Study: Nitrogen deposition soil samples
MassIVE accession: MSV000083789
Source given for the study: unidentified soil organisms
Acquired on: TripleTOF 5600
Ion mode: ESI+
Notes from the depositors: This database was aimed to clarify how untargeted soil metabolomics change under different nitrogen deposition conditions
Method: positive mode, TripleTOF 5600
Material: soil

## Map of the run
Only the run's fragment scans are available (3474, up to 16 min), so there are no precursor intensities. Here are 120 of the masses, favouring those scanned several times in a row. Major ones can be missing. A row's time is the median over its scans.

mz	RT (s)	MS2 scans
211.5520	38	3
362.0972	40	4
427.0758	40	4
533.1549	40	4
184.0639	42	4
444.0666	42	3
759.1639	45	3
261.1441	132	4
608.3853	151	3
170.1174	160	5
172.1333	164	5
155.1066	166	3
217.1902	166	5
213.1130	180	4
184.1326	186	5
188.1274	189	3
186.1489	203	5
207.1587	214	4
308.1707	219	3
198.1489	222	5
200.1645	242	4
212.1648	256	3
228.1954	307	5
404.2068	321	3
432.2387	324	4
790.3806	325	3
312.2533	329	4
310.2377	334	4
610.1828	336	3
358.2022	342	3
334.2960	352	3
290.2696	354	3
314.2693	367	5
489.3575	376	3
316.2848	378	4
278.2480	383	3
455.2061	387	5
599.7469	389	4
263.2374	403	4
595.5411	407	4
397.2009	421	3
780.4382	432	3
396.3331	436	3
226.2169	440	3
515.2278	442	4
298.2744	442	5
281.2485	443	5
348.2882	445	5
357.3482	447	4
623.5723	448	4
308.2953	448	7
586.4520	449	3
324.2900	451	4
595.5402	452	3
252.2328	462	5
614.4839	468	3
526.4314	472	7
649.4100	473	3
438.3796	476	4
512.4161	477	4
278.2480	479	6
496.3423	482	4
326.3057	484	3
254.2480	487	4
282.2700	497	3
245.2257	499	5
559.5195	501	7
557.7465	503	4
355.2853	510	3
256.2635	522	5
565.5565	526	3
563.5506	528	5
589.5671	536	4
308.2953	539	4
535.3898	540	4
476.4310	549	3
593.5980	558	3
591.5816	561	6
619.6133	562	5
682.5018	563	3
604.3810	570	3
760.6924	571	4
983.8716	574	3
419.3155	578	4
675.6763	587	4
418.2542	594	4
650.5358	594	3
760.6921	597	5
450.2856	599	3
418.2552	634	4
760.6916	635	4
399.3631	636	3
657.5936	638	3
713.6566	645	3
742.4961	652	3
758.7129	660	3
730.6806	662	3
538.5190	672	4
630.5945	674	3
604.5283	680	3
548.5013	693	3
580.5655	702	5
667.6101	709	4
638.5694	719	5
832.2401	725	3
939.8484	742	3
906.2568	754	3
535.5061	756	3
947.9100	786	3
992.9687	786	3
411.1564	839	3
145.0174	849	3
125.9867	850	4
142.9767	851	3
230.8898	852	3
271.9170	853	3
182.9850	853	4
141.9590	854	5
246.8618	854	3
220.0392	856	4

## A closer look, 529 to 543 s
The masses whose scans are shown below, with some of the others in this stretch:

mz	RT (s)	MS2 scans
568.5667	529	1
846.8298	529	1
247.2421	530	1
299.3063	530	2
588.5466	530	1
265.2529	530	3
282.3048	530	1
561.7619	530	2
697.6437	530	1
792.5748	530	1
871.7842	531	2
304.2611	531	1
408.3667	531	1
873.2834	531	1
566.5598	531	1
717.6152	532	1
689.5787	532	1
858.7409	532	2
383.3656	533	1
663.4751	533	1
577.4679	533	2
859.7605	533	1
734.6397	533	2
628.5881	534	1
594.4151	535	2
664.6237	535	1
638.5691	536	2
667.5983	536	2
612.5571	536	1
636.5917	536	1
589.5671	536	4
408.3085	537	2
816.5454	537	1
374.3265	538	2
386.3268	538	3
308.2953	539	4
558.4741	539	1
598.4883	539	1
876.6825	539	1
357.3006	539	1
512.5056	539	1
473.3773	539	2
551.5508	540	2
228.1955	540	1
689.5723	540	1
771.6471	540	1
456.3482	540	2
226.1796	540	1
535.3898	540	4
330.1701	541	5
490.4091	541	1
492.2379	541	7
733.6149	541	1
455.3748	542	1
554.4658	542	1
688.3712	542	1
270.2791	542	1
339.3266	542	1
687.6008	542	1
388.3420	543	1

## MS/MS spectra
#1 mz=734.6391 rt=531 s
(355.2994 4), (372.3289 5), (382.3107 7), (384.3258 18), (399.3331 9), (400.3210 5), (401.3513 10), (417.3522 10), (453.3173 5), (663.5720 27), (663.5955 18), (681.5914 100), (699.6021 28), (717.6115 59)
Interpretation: Ion formula probably C44H84N3O5+. Another ion of the same compound would help confirm this. (p = 0.75).
Peaks:
- 355.2994 = C25H39O+
- 372.3289 = C25H42NO+
- 382.3107 = C26H40NO+
- 384.3258 = C26H42NO+
- 400.3210 = C26H42NO2+
- 401.3513 = C26H45N2O+
- 663.5720 = C40H75N2O5+ (loss of C4H9N)
- 663.5955 = C42H79O5+ (loss of C2H5N3)
- 681.5914 = C44H77N2O3+ (loss of 2 H2O + NH3)
- 699.6021 = C44H79N2O4+ (loss of H2O + NH3)
- 717.6115 = C44H81N2O5+ (loss of NH3)

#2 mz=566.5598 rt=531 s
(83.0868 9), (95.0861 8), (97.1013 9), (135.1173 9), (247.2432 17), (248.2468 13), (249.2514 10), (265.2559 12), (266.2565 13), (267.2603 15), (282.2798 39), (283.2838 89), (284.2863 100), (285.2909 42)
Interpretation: Fragments with one fitting formula: 135.1173 C10H15+, 97.1013 C7H13+, 95.0861 C7H11+, 83.0868 C6H11+.

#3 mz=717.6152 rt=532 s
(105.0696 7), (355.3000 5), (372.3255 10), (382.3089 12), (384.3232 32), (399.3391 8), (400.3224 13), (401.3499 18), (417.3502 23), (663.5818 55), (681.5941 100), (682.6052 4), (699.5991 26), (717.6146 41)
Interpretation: Likely formula C44H80N2O5 ([M+H]+, ion C44H81N2O5+). (p = 0.73).
Peaks:
- 105.0696 = C8H9+
- 355.3000 = C25H39O+
- 372.3255 = C25H42NO+
- 382.3089 = C26H40NO+
- 399.3391 = C26H43N2O+
- 400.3224 = C26H42NO2+
- 417.3502 = C26H45N2O2+
- 663.5818 = C44H75N2O2+ (loss of 3 H2O)
- 681.5941 = C44H77N2O3+ (loss of 2 H2O)
- 699.5991 = C44H79N2O4+ (loss of H2O)
- 717.6146 = precursor

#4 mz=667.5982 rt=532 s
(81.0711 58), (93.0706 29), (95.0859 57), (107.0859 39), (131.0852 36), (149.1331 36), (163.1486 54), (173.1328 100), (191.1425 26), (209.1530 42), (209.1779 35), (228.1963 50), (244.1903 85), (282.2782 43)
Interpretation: Ranked ion formulas (unconfirmed): C40H79N2O5+ 0.51. Assuming C40H79N2O5+: assigned product ions: 282.2782 C18H36NO+, 244.1903 C13H26NO3+, 228.1963 C13H26NO2+, 209.1530 C13H21O2+, 191.1425 C13H19O+, 173.1328 C13H17+, 163.1486 C12H19+, 149.1331 C11H17+, 131.0852 C10H11+, 107.0859 C8H11+, 95.0859 C7H11+, 93.0706 C7H9+, 81.0711 C6H9+.

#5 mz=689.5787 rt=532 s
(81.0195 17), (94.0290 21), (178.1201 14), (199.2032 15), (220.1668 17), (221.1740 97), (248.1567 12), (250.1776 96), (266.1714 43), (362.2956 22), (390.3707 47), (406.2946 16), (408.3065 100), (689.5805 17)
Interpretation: No annotation.

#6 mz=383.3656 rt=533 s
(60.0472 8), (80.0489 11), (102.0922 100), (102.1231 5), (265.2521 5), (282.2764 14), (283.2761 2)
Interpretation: Ranked ion formulas (unconfirmed): C23H47N2O2+ 0.22. Fragments with one fitting formula: 102.0922 C5H12NO+.

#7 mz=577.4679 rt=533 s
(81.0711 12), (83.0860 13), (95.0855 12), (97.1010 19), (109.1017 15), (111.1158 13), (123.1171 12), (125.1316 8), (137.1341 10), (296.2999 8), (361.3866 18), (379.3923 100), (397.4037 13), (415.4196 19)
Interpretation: Composition C32H65O8+; not identified further. (p = 1.00).
Peaks:
- 81.0711 = C6H9+
- 83.0860 = C6H11+
- 95.0855 = C7H11+
- 97.1010 = C7H13+
- 109.1017 = C8H13+
- 111.1158 = C8H15+
- 123.1171 = C9H15+
- 125.1316 = C9H17+
- 379.3923 = C26H51O+
- 397.4037 = C26H53O2+

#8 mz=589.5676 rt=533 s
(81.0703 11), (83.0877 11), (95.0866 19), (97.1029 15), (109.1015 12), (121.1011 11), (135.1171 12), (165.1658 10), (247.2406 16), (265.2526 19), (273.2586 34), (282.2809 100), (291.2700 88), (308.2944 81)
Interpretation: Ion formula probably C38H73N2O2+. (p = 0.71).
Peaks:
- 81.0703 = C6H9+
- 95.0866 = C7H11+
- 109.1015 = C8H13+
- 121.1011 = C9H13+
- 135.1171 = C10H15+
- 247.2406 = C18H31+
- 265.2526 = C18H33O+
- 273.2586 = C20H33+
- 282.2809 = C18H36NO+
- 291.2700 = C20H35O+
- 308.2944 = C20H38NO+

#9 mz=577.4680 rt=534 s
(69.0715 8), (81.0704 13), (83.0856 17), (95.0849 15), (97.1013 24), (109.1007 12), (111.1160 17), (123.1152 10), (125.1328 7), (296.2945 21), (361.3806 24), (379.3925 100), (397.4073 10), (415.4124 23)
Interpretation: Likely CC(O)CCCCCCCCCCCCCCCCCCCCCC(O)CCOC1OC(CO)C(O)C(O)C1O or a close isomer (C32H64O8, [M+H]+). (p = 0.89). Class: Fatty Acyls.
Peaks:
- 81.0704 = C6H9+
- 83.0856 = C6H11+
- 95.0849 = C7H11+
- 97.1013 = C7H13+
- 109.1007 = C8H13+
- 111.1160 = C8H15+
- 125.1328 = C9H17+
- 379.3925 = C26H51O+
- 415.4124 = C26H55O3+
Structure candidates for C32H64O8 [M+H]+, most likely first:
- CC(O)CCCCCCCCCCCCCCCCCCCCCC(O)CCOC1OC(CO)C(O)C(O)C1O, p=42%
- none of these, p=58%

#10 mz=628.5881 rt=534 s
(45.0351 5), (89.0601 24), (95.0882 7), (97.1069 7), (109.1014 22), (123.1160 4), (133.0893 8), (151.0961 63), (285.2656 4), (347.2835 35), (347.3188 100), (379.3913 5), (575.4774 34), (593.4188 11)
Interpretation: Ion formula probably C38H78NO5+.

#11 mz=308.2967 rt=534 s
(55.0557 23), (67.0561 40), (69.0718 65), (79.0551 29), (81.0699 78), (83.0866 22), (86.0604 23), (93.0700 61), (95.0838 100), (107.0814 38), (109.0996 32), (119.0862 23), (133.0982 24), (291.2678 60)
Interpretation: Composition C20H38NO+; not identified further. This scan alone may not settle the call. Much of the strong signal is not assigned to this ion.

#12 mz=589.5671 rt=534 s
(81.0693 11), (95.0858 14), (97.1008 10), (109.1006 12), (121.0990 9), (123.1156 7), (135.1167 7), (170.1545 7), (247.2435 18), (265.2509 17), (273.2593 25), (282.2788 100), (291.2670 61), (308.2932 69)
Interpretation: Ion formula probably C38H73N2O2+. (p = 0.71).
Peaks:
- 81.0693 = C6H9+
- 95.0858 = C7H11+
- 97.1008 = C7H13+
- 109.1006 = C8H13+
- 123.1156 = C9H15+
- 135.1167 = C10H15+
- 170.1545 = C10H20NO+
- 247.2435 = C18H31+
- 265.2509 = C18H33O+
- 273.2593 = C20H33+
- 282.2788 = C18H36NO+
- 291.2670 = C20H35O+
- 308.2932 = C20H38NO+

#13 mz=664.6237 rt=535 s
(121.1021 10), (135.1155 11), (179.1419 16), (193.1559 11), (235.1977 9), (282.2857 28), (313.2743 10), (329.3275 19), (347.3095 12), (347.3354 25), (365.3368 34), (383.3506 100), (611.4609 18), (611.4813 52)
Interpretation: Ion formula probably C42H82NO4+.

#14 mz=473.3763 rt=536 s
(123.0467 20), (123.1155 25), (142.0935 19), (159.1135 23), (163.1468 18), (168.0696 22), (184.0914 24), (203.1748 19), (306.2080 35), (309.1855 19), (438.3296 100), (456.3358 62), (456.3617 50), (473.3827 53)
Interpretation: No annotation.

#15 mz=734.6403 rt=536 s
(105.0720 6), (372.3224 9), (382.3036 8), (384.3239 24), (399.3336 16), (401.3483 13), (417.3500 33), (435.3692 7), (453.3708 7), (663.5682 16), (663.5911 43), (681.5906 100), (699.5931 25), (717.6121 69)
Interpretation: Elutes with scan 3, and the two masses fit one molecule, C44H80N2O5, as [M+H]+ there and [M+NH4]+ here. Going by this scan only: Ranked ion formulas (unconfirmed): C44H84N3O5+ 0.33. Mass differences fit NH3 to 717.6121.

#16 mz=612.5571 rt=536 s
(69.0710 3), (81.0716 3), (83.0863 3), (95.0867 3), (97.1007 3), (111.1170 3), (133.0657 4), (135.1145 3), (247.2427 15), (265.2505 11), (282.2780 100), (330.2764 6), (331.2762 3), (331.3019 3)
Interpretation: Ion formula probably C37H74NO5+. This scan alone may not settle the call. (p = 0.81).
Peaks:
- 133.0657 = C9H9O+
- 247.2427 = C18H31+
- 265.2505 = C18H33O+
- 282.2780 = C18H36NO+

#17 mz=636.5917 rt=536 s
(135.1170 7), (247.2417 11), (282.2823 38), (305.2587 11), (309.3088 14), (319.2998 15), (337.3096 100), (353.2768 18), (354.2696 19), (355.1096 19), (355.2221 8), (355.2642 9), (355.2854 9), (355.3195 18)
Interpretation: Ion formula probably C40H78NO4+. This scan alone may not settle the call. (p = 0.72).
Peaks:
- 135.1170 = C10H15+
- 247.2417 = C18H31+
- 319.2998 = C22H39O+
- 337.3096 = C22H41O2+
- 355.2854 = C21H39O4+
- 355.3195 = C22H43O3+
Structure candidates for C40H74O4 [M+NH4]+, most likely first:
- 2-[(Z)-octadec-9-enoyl]oxybutyl (Z)-octadec-9-enoate, CCCCCCCCC=CCCCCCCCC(=O)OCC(CC)OC(=O)CCCCCCCC=CCCCCCCCC, p=6%
- 4-[(Z)-octadec-9-enoyl]oxybutyl (Z)-octadec-9-enoate, CCCCCCCCC=CCCCCCCCC(=O)OCCCCOC(=O)CCCCCCCC=CCCCCCCCC, p=4%
- none of these, p=90%

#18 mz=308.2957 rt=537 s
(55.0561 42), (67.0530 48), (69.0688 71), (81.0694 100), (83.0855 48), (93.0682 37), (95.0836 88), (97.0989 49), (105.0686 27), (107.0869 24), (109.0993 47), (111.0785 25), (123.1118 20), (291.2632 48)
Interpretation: Composition C20H38NO+; not identified further. This scan alone may not settle the call. Much of the strong signal is not assigned to this ion.

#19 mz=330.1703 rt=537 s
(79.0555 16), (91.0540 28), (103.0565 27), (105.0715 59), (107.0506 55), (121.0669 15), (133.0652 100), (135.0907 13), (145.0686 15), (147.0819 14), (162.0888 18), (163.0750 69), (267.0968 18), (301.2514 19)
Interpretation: Ion formula probably C19H24NO4+. Another ion of the same compound would help confirm this.

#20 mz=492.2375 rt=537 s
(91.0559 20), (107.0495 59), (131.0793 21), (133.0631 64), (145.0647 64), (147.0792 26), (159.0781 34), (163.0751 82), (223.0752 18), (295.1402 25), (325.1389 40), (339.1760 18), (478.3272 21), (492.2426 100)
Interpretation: Composition C29H34NO6+; not identified further. This scan alone may not settle the call. (p = 0.97).
Peaks:
- 107.0495 = C7H7O+
- 145.0647 = C10H9O+
- 147.0792 = C10H11O+
- 163.0751 = C10H11O2+
- 223.0752 = C15H11O2+
- 295.1402 = C15H21NO5+•
- 339.1760 = C25H23O+
- 492.2426 = precursor

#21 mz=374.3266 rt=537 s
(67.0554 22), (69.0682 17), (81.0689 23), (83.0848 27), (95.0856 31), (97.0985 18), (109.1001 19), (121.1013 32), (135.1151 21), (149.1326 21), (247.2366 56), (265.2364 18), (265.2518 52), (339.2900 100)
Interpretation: Tentatively the lipid MG 18:1 (C21H40O4, [M+NH4]+). (p = 0.52).
Peaks:
- 67.0554 = C5H7+
- 81.0689 = C6H9+
- 83.0848 = C6H11+
- 95.0856 = C7H11+
- 109.1001 = C8H13+
- 121.1013 = C9H13+
- 149.1326 = C11H17+
- 265.2518 = C18H33O+
- 339.2900 = C21H39O3+ (loss of H2O + NH3)

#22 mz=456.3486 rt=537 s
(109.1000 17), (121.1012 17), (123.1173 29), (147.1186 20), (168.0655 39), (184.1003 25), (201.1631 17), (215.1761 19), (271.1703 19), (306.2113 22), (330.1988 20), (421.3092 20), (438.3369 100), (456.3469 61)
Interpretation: Ion formula probably C29H46NO3+. (p = 0.65).
Peaks:
- 109.1000 = C8H13+
- 121.1012 = C9H13+
- 123.1173 = C9H15+
- 168.0655 = C8H10NO3+
- 201.1631 = C15H21+
- 271.1703 = C18H23O2+
- 421.3092 = C29H41O2+ (loss of H2O + NH3)
- 438.3369 = C29H44NO2+ (loss of H2O)
- 456.3469 = precursor

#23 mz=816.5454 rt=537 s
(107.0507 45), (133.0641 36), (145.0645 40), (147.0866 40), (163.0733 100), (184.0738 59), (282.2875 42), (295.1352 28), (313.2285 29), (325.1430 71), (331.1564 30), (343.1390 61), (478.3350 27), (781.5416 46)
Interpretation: No annotation.

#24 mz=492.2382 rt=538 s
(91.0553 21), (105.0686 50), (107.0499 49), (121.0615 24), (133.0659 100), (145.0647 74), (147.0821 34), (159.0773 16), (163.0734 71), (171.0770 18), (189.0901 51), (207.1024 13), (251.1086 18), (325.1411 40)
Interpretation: Fragments with one fitting formula: 107.0499 C7H7O+, 91.0553 C7H7+.

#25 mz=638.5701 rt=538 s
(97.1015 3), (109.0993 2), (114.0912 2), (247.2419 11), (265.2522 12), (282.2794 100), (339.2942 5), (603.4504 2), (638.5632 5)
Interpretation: Composition C39H76NO5+; not identified further. (p = 0.99). Class: Glycerolipids.
Peaks:
- 247.2419 = C18H31+
- 265.2522 = C18H33O+
- 282.2794 = C18H36NO+

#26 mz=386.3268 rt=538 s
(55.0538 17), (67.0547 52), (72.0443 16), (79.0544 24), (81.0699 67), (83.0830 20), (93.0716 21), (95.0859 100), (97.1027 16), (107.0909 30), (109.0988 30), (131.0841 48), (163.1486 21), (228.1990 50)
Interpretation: Ranked ion formulas (unconfirmed): C22H44NO4+ 0.24. Fragments with one fitting formula: 163.1486 C12H19+, 95.0859 C7H11+, 81.0699 C6H9+, 79.0544 C6H7+, 72.0443 C3H6NO+, 67.0547 C5H7+, 55.0538 C4H7+.

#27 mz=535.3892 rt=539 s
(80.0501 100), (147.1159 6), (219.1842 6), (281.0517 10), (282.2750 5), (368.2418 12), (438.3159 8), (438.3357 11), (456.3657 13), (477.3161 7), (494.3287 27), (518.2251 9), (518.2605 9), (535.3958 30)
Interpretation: Fragments with one fitting formula: 80.0501 C5H6N+.

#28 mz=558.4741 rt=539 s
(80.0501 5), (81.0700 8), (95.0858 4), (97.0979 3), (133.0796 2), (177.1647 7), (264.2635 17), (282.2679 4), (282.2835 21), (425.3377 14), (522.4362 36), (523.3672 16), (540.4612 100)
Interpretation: Mass differences fit H2O to 540.4612. Fragments with one fitting formula: 81.0700 C6H9+.

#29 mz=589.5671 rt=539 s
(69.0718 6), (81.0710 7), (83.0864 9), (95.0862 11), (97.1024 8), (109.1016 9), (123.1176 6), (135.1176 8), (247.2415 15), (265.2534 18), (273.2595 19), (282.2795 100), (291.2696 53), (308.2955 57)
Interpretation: Ion formula probably C38H73N2O2+. (p = 0.71).
Peaks:
- 81.0710 = C6H9+
- 83.0864 = C6H11+
- 95.0862 = C7H11+
- 97.1024 = C7H13+
- 109.1016 = C8H13+
- 123.1176 = C9H15+
- 135.1176 = C10H15+
- 247.2415 = C18H31+
- 265.2534 = C18H33O+
- 273.2595 = C20H33+
- 282.2795 = C18H36NO+
- 291.2696 = C20H35O+
- 308.2955 = C20H38NO+

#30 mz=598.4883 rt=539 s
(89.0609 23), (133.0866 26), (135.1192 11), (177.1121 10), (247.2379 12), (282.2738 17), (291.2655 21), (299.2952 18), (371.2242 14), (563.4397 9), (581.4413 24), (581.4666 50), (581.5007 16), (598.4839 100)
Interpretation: Ion formula probably C31H68NO9+.

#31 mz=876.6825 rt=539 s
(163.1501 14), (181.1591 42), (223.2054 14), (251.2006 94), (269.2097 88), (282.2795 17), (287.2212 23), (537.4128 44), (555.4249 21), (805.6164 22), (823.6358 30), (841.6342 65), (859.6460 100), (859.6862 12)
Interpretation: Ion formula probably C48H94NO12+. (p = 0.69).
Peaks:
- 181.1591 = C12H21O+
- 223.2054 = C15H27O+
- 251.2006 = C16H27O2+
- 269.2097 = C16H29O3+
- 282.2795 = C18H36NO+
- 287.2212 = C16H31O4+
- 555.4249 = C32H59O7+
- 805.6164 = C48H85O9+
- 841.6342 = C48H89O11+ (loss of H2O + NH3)
- 859.6460 = C48H91O12+ (loss of NH3)

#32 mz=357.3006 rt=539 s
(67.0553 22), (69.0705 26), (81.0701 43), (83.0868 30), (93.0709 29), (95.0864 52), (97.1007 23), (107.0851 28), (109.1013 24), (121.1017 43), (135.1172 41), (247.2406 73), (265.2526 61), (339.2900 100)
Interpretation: Elutes with scan 21, and together they fit one molecule, C21H40O4, as [M+NH4]+ there and [M+H]+ here. MG 18:1, C21H40O4, [M+H]+ (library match).
Peaks:
- 67.0553 = C5H7+
- 69.0705 = C5H9+
- 81.0701 = C6H9+
- 83.0868 = C6H11+
- 93.0709 = C7H9+
- 95.0864 = C7H11+
- 97.1007 = C7H13+
- 107.0851 = C8H11+
- 109.1013 = C8H13+
- 121.1017 = C9H13+
- 135.1172 = C10H15+
- 247.2406 = C18H31+
- 265.2526 = C18H33O+ (loss of C3H8O3)
- 339.2900 = C21H39O3+ (loss of H2O)

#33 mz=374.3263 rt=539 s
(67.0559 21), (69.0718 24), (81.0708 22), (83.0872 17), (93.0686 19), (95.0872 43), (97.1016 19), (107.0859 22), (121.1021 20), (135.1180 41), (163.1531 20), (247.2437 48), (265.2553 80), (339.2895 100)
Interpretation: Comes out with scan 32, and the two masses fit one molecule, C21H40O4, as [M+H]+ there and [M+NH4]+ here. The ion is then C21H44NO4+.
Peaks:
- 81.0708 = C6H9+
- 93.0686 = C7H9+
- 97.1016 = C7H13+
- 107.0859 = C8H11+
- 121.1021 = C9H13+
- 135.1180 = C10H15+
- 247.2437 = C18H31+
- 339.2895 = C21H39O3+ (loss of H2O + NH3)

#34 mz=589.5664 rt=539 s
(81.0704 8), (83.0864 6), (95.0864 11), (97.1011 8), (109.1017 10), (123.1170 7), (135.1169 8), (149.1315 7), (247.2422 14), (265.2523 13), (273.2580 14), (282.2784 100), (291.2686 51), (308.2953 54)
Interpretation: Likely formula C38H72N2O2 ([M+H]+, ion C38H73N2O2+). (p = 0.71).
Peaks:
- 81.0704 = C6H9+
- 83.0864 = C6H11+
- 95.0864 = C7H11+
- 97.1011 = C7H13+
- 109.1017 = C8H13+
- 123.1170 = C9H15+
- 135.1169 = C10H15+
- 149.1315 = C11H17+
- 247.2422 = C18H31+
- 265.2523 = C18H33O+
- 273.2580 = C20H33+
- 282.2784 = C18H36NO+
- 291.2686 = C20H35O+
- 308.2953 = C20H38NO+

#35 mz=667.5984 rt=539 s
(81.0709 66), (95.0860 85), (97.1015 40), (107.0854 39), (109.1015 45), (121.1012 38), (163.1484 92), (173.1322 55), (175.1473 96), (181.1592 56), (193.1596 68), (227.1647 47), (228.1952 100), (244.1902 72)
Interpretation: Ranked ion formulas (unconfirmed): C40H79N2O5+ 0.50. Fragments with one fitting formula: 163.1484 C12H19+, 121.1012 C9H13+, 109.1015 C8H13+, 107.0854 C8H11+, 97.1015 C7H13+, 95.0860 C7H11+, 81.0709 C6H9+.

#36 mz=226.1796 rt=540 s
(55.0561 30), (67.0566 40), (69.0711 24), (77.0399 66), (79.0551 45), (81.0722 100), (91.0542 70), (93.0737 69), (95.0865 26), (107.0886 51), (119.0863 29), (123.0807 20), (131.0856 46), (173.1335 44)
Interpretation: Ion formula probably C13H24NO2+. Another ion of the same compound would help confirm this.

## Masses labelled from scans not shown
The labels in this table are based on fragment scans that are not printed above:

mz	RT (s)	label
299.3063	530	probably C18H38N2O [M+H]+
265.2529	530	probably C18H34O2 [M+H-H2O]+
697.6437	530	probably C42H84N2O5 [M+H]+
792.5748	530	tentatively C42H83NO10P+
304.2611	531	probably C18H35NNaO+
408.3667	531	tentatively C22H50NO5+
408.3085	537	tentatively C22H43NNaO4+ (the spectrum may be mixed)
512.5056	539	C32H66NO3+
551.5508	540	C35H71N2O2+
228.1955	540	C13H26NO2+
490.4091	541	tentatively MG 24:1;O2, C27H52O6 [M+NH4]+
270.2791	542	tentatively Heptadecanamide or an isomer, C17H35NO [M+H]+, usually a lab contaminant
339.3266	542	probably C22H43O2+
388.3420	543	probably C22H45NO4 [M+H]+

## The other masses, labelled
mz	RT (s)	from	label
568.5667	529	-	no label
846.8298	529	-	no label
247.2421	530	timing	probably [M+H-2H2O]+ of the molecule that gives 265.2529 (C18H34O2)
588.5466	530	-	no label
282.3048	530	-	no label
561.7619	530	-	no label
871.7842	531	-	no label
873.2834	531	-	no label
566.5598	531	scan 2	no label
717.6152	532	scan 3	probably C44H80N2O5 [M+H]+
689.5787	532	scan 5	no label
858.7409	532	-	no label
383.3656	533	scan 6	no label
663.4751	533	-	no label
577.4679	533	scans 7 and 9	likely CC(O)CCCCCCCCCCCCCCCCCCCCCC(O)CCOC1OC(CO)C(O)C(O)C1O or an isomer, C32H64O8 [M+H]+
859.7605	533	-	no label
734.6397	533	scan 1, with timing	probably [M+NH4]+ of the molecule that gives 717.6152 (C44H80N2O5)
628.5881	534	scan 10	tentatively C38H78NO5+
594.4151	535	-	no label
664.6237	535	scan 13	tentatively C42H82NO4+
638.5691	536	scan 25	C39H76NO5+
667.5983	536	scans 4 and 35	no label
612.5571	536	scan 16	tentatively C37H74NO5+
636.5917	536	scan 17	tentatively C40H78NO4+
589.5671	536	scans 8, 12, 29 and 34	probably C38H72N2O2 [M+H]+
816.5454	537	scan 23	no label
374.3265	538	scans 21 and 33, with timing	probably [M+NH4]+ of the molecule that gives 357.3006 (putatively MG 18:1)
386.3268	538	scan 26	no label
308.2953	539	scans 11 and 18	probably C20H38NO+ (the spectrum may be mixed)
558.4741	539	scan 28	no label
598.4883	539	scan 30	tentatively C31H68NO9+
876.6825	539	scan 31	tentatively C48H94NO12+
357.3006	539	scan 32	putatively MG 18:1, C21H40O4 [M+H]+
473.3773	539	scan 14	no label
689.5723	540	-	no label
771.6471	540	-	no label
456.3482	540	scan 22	tentatively C29H46NO3+
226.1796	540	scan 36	tentatively C13H24NO2+
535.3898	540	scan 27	no label
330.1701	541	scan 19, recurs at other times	tentatively C19H24NO4+ (perhaps background, or a peak's tail)
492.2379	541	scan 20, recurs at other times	probably C29H34NO6+ (perhaps background, or a peak's tail)
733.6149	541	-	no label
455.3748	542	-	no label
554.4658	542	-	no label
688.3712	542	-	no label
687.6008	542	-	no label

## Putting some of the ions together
- At 530 s, 2 masses probably come from one molecule, C18H34O2: 265.2529 [M+H-H2O]+ and 247.2421 [M+H-2H2O]+.
- At 532 s, 2 masses probably come from one molecule, C44H80N2O5: 717.6152 [M+H]+ and 734.6397 [M+NH4]+.
- At 539 s, 2 masses probably come from one molecule, putatively MG 18:1 (C21H40O4): 357.3006 [M+H]+ and 374.3265 [M+NH4]+.